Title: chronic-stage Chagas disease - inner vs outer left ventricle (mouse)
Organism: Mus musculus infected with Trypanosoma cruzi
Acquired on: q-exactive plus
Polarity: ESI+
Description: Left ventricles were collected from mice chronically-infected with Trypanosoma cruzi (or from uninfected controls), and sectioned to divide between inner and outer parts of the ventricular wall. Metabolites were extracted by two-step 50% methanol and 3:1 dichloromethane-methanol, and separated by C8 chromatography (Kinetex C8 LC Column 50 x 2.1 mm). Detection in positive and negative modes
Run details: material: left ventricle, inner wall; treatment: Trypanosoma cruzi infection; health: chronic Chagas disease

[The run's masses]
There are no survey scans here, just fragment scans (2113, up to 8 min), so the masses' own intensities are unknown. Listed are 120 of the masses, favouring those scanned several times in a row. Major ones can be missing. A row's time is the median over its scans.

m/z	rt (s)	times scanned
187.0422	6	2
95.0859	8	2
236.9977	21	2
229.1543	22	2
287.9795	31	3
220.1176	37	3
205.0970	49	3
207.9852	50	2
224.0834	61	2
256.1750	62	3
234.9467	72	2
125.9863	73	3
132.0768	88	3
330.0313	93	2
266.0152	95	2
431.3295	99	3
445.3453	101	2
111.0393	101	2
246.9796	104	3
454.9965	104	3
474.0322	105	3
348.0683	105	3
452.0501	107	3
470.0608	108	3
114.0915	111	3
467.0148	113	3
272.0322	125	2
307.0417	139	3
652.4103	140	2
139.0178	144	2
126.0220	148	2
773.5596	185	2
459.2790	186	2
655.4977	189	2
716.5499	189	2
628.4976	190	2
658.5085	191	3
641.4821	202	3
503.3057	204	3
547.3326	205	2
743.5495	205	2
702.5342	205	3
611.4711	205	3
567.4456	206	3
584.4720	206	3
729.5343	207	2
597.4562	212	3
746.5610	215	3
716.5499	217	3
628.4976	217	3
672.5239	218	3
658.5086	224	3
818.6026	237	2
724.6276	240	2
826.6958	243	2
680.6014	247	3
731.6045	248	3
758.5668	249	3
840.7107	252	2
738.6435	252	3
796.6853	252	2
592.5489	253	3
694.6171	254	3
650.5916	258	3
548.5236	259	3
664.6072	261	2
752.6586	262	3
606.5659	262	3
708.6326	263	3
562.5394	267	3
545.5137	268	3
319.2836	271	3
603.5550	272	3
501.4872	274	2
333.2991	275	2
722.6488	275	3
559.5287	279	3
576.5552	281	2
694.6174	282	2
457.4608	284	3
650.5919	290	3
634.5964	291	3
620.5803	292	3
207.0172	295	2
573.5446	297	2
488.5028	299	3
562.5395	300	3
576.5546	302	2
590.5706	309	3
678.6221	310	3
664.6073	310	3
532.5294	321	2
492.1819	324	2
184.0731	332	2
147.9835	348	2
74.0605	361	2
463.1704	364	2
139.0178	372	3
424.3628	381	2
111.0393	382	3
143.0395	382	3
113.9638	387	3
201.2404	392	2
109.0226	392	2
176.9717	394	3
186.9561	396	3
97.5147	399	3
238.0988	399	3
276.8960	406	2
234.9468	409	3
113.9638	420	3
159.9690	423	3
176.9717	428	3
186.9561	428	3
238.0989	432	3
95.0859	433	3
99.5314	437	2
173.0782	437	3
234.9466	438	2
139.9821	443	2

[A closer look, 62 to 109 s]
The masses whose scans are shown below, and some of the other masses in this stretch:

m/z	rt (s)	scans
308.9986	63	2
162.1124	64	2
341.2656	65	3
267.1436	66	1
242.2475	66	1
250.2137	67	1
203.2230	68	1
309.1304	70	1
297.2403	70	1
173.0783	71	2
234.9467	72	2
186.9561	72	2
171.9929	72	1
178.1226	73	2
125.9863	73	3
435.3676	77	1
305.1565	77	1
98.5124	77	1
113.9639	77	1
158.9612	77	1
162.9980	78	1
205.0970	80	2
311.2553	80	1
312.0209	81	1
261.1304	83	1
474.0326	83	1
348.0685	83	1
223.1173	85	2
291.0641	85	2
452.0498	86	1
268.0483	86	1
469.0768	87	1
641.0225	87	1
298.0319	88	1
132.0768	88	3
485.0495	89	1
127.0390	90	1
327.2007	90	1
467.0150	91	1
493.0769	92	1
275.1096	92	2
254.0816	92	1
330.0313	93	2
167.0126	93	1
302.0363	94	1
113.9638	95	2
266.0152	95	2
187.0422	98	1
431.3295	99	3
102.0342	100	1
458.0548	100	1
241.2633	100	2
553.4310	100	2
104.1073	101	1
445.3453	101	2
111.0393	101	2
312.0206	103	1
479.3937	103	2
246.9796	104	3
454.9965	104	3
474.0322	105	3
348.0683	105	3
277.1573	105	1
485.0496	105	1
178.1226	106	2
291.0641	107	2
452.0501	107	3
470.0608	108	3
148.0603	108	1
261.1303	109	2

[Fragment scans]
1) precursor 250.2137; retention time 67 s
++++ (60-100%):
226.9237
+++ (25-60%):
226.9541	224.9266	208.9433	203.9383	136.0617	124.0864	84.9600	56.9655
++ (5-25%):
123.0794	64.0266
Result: Ion formula C14H29NNaO+; adduct and structure open. Another ion of the same compound would help confirm this.

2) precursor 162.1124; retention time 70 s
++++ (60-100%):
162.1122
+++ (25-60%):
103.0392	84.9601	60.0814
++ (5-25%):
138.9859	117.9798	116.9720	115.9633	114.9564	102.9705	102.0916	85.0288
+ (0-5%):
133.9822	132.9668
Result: Ion formula C7H16NO3+; adduct and structure open.

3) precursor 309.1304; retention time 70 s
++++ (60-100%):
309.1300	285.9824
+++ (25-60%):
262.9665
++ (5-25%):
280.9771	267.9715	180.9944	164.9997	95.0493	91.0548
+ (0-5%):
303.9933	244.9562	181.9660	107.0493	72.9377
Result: Ion formula probably C14H22NaO6+. Another ion of the same compound would help confirm this. Some main peaks are unassigned, so the spectrum may be mixed.

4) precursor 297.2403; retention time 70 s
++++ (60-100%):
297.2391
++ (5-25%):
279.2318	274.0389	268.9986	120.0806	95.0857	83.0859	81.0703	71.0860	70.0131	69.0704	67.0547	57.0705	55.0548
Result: Mass differences fit H2O to 279.2318. By mass alone: 95.0857 C7H11+, 83.0859 C6H11+, 81.0703 C6H9+, 71.0860 C5H11+, 69.0704 C5H9+, 67.0547 C5H7+, 57.0705 C4H9+, 55.0548 C4H7+.

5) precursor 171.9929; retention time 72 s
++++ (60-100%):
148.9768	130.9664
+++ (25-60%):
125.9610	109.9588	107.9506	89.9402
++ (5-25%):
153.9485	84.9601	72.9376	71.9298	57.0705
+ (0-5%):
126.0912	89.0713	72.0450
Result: Likely inorganic or metal-containing ion.

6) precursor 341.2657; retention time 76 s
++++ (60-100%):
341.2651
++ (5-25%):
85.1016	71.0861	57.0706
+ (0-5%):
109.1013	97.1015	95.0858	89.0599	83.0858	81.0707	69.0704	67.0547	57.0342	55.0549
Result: Tentatively Triethylene Glycol Monododecyl Ether, CCCCCCCCCCCCOCCOCCOCCO or a related isomer (C18H38O4, [M+Na]+). Another ion of the same compound would help confirm this.
Fragment ions: m/z 55.0549 C4H7+; m/z 57.0342 C3H5O+; m/z 57.0706 C4H9+; m/z 67.0547 C5H7+; m/z 69.0704 C5H9+; m/z 71.0861 C5H11+; m/z 81.0707 C6H9+; m/z 83.0858 C6H11+; m/z 85.1016 C6H13+; m/z 95.0858 C7H11+; m/z 97.1015 C7H13+; m/z 109.1013 C8H13+; m/z 341.2651 C18H38NaO4+ (precursor)

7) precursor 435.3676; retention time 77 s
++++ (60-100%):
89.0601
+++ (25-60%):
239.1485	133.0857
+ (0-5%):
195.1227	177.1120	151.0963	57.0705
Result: Tentatively CCCCCCCCCCCCCCOCCOCCOCCOCCOCCO or a related isomer (C24H50O6, [M+H]+). Likely class: Organooxygen compounds.
Fragment ions: m/z 57.0705 C4H9+; m/z 151.0963 C6H15O4+; m/z 239.1485 C10H23O6+
Ranked candidates for C24H50O6 [M+H]+: CCCCCCCCCCCCCCOCCOCCOCCOCCOCCO, p=33%; CCCCCCCCCCCCC(C)OCCOCCOCCOCCOCCO (in silico), p=3%; other, p=64%

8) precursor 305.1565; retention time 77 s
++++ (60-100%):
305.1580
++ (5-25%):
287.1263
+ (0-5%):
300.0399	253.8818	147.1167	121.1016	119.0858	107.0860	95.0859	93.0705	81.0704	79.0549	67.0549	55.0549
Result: Ion formula C12H26NaO7+; adduct and structure open. Another ion of the same compound would help confirm this.
Fragment ions: m/z 55.0549 C4H7+; m/z 67.0549 C5H7+; m/z 79.0549 C6H7+; m/z 81.0704 C6H9+; m/z 93.0705 C7H9+; m/z 95.0859 C7H11+; m/z 107.0860 C8H11+; m/z 119.0858 C9H11+; m/z 121.1016 C9H13+; m/z 147.1167 C11H15+; m/z 305.1580 C12H26NaO7+ (precursor)

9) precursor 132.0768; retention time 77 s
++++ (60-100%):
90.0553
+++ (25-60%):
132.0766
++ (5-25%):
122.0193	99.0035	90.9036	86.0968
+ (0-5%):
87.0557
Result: [M+H]+ of C4H9N3O2; probably Creatine, CN(CC(=O)O)C(=N)N or a near isomer. Likely class: Carboxylic acids and derivatives.
Fragment ions: m/z 87.0557 C3H7N2O+ (loss of CH3NO); m/z 90.0553 C3H8NO2+ (loss of CH2N2); m/z 132.0766 C4H10N3O2+ (precursor)
Ranked candidates for C4H9N3O2 [M+H]+: Creatine, CN(CC(=O)O)C(=N)N, p=44%; other, p=56%

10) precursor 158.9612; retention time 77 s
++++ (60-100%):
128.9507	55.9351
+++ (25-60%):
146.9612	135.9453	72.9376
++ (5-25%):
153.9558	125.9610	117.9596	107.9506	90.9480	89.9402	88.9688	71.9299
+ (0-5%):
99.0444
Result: Likely inorganic or metal-containing ion.

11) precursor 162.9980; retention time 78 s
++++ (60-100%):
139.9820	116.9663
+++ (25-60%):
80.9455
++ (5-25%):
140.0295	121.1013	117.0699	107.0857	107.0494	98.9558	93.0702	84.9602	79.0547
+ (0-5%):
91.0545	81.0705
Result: Likely inorganic or metal-containing ion. A better scan would help confirm this.

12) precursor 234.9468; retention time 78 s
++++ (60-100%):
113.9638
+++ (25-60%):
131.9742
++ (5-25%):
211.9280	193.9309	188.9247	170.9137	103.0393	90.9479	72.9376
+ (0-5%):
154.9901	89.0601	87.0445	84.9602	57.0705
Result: Likely inorganic or metal-containing ion.

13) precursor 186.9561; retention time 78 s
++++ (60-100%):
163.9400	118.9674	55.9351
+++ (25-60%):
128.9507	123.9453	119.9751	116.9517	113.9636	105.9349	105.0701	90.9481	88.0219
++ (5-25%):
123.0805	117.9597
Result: Likely inorganic or metal-containing ion.

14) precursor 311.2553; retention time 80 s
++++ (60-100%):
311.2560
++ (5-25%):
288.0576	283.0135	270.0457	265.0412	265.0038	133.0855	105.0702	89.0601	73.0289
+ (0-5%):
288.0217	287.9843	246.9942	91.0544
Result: By mass alone: 105.0702 C8H9+, 91.0544 C7H7+, 89.0601 C4H9O2+, 73.0289 C3H5O2+. Often a marker: 89.0601 (polyethylene glycol unit); isomers are possible.

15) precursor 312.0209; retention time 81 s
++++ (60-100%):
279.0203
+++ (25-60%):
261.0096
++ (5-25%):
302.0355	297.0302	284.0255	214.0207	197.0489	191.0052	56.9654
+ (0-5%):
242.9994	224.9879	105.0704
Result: Likely metal adduct ion.

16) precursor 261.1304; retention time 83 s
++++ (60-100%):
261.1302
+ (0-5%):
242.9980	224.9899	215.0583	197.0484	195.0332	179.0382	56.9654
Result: Ion formula C10H22NaO6+; adduct and structure open. Another ion of the same compound would help confirm this.

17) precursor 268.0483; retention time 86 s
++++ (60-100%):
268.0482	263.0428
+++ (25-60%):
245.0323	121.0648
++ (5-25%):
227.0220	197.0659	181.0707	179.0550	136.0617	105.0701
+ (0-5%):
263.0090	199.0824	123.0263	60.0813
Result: By mass alone: 136.0617 C5H6N5+, 121.0648 C8H9O+, 105.0701 C8H9+. Often a marker: 136.0617 (protonated adenine); isomers are possible.

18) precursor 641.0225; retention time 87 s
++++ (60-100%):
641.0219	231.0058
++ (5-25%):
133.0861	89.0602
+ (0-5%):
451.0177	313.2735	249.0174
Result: By mass alone: 89.0602 C4H9O2+.

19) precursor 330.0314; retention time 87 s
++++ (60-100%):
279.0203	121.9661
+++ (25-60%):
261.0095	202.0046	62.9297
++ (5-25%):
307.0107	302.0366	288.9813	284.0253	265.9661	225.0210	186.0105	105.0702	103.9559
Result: Mass differences fit CO to 302.0366. By mass alone: 105.0702 C8H9+.

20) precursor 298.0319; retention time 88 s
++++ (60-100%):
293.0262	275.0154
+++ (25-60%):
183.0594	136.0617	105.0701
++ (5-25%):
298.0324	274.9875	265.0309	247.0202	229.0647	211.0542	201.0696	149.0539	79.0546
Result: By mass alone: 136.0617 C5H6N5+, 79.0546 C6H7+. Often a marker: 136.0617 (protonated adenine); isomers are possible.

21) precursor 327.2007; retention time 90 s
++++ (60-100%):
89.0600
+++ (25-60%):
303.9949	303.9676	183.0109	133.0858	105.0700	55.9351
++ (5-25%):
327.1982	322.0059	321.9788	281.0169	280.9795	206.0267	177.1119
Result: [M+H]+ of C14H30O8; probably heptaethylene glycol, OCCOCCOCCOCCOCCOCCOCCO or a near isomer. Some main peaks are unassigned, so the spectrum may be mixed.

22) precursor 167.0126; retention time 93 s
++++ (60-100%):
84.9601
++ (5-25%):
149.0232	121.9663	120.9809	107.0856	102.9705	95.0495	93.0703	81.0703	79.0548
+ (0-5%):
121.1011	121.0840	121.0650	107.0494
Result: Probably not a sample metabolite as such: calcium adduct ion, CaC5H7N2O2+.

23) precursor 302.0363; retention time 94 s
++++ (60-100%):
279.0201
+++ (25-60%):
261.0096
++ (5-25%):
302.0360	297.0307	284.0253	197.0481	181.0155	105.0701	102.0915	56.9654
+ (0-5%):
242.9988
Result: Unassigned.

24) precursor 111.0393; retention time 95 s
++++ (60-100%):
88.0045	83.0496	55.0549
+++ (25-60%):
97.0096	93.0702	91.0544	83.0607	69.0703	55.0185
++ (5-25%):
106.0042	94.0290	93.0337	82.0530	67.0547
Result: Unknown.

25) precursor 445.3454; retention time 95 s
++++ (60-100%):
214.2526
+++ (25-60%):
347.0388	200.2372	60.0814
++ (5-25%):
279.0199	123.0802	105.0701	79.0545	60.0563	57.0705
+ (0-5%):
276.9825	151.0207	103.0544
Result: By mass alone: 105.0701 C8H9+, 79.0545 C6H7+, 60.0814 C3H10N+, 57.0705 C4H9+. Candidate ion formulas, none certain: C24H49N2O3S+, score 0.22.

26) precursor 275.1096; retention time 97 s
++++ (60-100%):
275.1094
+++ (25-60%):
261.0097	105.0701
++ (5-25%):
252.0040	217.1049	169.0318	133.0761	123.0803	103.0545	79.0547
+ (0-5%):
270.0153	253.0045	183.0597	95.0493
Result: [M+H]+ of C16H18O2S; best candidate, uncertain: 4-(3,4-dimethylphenyl)sulfonyl-1,2-dimethylbenzene, Cc1ccc(S(=O)(=O)c2ccc(C)c(C)c2)cc1C.
Fragment ions: m/z 79.0547 C6H7+; m/z 95.0493 C6H7O+; m/z 103.0545 C8H7+; m/z 105.0701 C8H9+; m/z 123.0803 C8H11O+; m/z 169.0318 C8H9O2S+; m/z 217.1049 C14H17S+ (loss of C2H2O2); m/z 275.1094 C16H19O2S+ (precursor)
Ranked candidates for C16H18O2S [M+H]+: 4-(3,4-dimethylphenyl)sulfonyl-1,2-dimethylbenzene, Cc1ccc(S(=O)(=O)c2ccc(C)c(C)c2)cc1C, p=50%; 1-(3,5-dimethylphenyl)sulfonyl-3,5-dimethylbenzene, Cc1cc(C)cc(S(=O)(=O)c2cc(C)cc(C)c2)c1, p=7%; 1-ethyl-3-(3-ethylphenyl)sulfonylbenzene, CCc1cccc(S(=O)(=O)c2cccc(CC)c2)c1, p=6%; 2-(2,5-dimethylphenyl)sulfonyl-1,4-dimethylbenzene, Cc1ccc(C)c(S(=O)(=O)c2cc(C)ccc2C)c1, p=4%; 1-(2,4-dimethylphenyl)sulfonyl-2,4-dimethylbenzene, Cc1ccc(S(=O)(=O)c2ccc(C)cc2C)c(C)c1, p=4%; other, p=29%

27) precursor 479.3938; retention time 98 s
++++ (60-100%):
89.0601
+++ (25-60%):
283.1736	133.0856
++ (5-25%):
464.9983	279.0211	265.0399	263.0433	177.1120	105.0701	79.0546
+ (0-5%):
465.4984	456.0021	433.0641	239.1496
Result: Candidate ion formulas, none certain: C26H55O7+, score 0.63. The first would be C26H54O7 as [M+H]+. Under C26H55O7+: assigned ions: 105.0701 C8H9+, 79.0546 C6H7+.

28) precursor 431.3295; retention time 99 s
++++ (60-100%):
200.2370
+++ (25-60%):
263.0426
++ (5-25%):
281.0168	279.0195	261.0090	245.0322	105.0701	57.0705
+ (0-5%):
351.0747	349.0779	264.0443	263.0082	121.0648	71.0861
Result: By mass alone: 105.0701 C8H9+, 57.0705 C4H9+.

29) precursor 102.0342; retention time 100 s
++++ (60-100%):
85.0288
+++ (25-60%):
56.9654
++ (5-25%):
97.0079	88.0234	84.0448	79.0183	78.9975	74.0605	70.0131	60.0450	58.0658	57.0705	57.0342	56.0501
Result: No confident match or formula.

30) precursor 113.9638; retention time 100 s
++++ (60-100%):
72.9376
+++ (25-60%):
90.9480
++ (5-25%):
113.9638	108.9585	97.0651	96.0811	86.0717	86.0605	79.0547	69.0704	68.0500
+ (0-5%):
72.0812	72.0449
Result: Probably not a sample metabolite as such: iron adduct ion, FeC2H4NO+.

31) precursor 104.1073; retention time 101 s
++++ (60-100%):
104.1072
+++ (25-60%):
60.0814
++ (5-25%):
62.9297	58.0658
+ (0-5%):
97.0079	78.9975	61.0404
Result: [M]+ of C5H14NO, probably Choline, C[N+](C)(C)CCO. Likely class: Organonitrogen compounds.
Fragment ions: m/z 58.0658 C3H8N+ dimethyliminium; m/z 60.0814 C3H10N+ protonated trimethylamine; m/z 104.1072 C5H14NO+ (precursor)
Ranked candidates for C5H14NO [M]+: Choline, C[N+](C)(C)CCO, p=89%; other, p=11%

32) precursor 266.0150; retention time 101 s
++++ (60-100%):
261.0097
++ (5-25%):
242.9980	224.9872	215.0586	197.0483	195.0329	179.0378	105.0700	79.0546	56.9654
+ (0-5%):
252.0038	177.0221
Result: Probably not a sample metabolite as such: calcium adduct ion, CaC10H12NO3S+.

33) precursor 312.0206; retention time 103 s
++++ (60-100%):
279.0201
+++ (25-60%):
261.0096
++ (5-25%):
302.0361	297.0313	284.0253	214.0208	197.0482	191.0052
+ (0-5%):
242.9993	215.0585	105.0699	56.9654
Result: Likely metal adduct ion.

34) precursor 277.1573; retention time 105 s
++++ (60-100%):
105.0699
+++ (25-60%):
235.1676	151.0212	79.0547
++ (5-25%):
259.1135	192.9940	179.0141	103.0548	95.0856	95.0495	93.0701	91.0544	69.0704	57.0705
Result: By mass alone: 105.0699 C8H9+, 103.0548 C8H7+, 95.0856 C7H11+, 95.0495 C6H7O+, 93.0701 C7H9+, 91.0544 C7H7+, 79.0547 C6H7+, 69.0704 C5H9+, 57.0705 C4H9+. Often a marker: 91.0544 (benzyl or tropylium); isomers are possible.

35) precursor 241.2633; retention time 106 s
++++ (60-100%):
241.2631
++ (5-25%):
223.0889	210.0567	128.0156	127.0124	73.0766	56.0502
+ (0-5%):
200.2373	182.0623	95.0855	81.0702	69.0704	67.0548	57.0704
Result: By mass alone: 73.0766 C3H9N2+, 69.0704 C5H9+, 57.0704 C4H9+, 56.0502 C3H6N+.

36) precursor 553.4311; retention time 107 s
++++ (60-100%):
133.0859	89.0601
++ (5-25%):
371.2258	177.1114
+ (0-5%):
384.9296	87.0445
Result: C29H61O9+; most likely C29H60O9 as [M+H]+. No structure assigned.
Fragment ions: m/z 87.0445 C4H7O2+; m/z 89.0601 C4H9O2+
Ranked candidates for C29H60O9 [M+H]+: CCCCCCCCCCCC(C)OCCOCCOCCOCCOCCOCCOCCOCCO, p=14%; CCCCCCCCCCCCCOCCOCCOCCOCCOCCOCCOCCOCCO, p=11%; other, p=75%

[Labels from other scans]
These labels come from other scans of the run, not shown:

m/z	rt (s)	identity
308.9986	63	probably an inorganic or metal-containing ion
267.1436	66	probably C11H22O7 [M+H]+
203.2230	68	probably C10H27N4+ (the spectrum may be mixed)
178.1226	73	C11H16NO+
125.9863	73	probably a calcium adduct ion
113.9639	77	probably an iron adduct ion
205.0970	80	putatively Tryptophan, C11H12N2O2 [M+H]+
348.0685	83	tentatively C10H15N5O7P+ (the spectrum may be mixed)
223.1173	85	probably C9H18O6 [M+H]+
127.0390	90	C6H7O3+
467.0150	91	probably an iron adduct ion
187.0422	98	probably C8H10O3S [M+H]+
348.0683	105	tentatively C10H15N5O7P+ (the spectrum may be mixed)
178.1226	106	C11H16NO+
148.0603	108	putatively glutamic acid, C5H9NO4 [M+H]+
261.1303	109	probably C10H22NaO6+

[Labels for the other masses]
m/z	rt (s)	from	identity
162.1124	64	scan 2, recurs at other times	probably C7H16NO3+ (perhaps background, or a peak's tail)
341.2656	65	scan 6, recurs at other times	tentatively Triethylene Glycol Monododecyl Ether or an isomer, C18H38O4 [M+Na]+, usually a lab contaminant (perhaps background, or a peak's tail)
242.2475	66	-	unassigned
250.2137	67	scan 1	probably C14H29NNaO+
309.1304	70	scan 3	tentatively C14H22NaO6+ (the spectrum may be mixed)
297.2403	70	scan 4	unassigned
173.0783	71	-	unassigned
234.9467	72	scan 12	probably an inorganic or metal-containing ion
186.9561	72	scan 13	probably an inorganic or metal-containing ion
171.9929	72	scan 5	probably an inorganic or metal-containing ion
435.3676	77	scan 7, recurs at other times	tentatively CCCCCCCCCCCCCCOCCOCCOCCOCCOCCO or an isomer, C24H50O6 [M+H]+, usually a lab contaminant (perhaps background, or a peak's tail)
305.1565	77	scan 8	probably C12H26NaO7+
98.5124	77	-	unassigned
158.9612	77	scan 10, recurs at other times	probably an inorganic or metal-containing ion (perhaps background, or a peak's tail)
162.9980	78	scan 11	probably an inorganic or metal-containing ion
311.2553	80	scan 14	unassigned
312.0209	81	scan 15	probably a metal adduct ion
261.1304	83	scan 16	probably C10H22NaO6+
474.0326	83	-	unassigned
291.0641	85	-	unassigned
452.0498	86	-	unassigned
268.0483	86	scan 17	unassigned
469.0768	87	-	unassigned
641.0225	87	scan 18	unassigned
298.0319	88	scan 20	unassigned
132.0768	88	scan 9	likely Creatine or an isomer, C4H9N3O2 [M+H]+
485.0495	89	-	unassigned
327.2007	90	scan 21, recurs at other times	likely heptaethylene glycol or an isomer, C14H30O8 [M+H]+ (the spectrum may be mixed), usually a lab contaminant (perhaps background, or a peak's tail)
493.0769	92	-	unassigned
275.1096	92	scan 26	tentatively 4-(3,4-dimethylphenyl)sulfonyl-1,2-dimethylbenzene, C16H18O2S [M+H]+
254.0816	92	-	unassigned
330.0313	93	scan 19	unassigned
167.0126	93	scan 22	probably a calcium adduct ion
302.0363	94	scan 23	unassigned
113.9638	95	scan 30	probably an iron adduct ion
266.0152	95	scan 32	probably a calcium adduct ion
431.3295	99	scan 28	unassigned
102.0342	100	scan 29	unassigned
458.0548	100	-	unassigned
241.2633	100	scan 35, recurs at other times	unassigned (perhaps background, or a peak's tail)
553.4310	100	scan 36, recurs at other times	probably C29H60O9 [M+H]+ (perhaps background, or a peak's tail)
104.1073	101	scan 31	likely Choline, C5H14NO [M]+
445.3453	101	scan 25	unassigned
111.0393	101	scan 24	unassigned
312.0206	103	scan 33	probably a metal adduct ion
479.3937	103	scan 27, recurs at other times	unassigned (perhaps background, or a peak's tail)
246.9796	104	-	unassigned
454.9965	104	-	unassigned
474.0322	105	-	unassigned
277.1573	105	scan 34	unassigned
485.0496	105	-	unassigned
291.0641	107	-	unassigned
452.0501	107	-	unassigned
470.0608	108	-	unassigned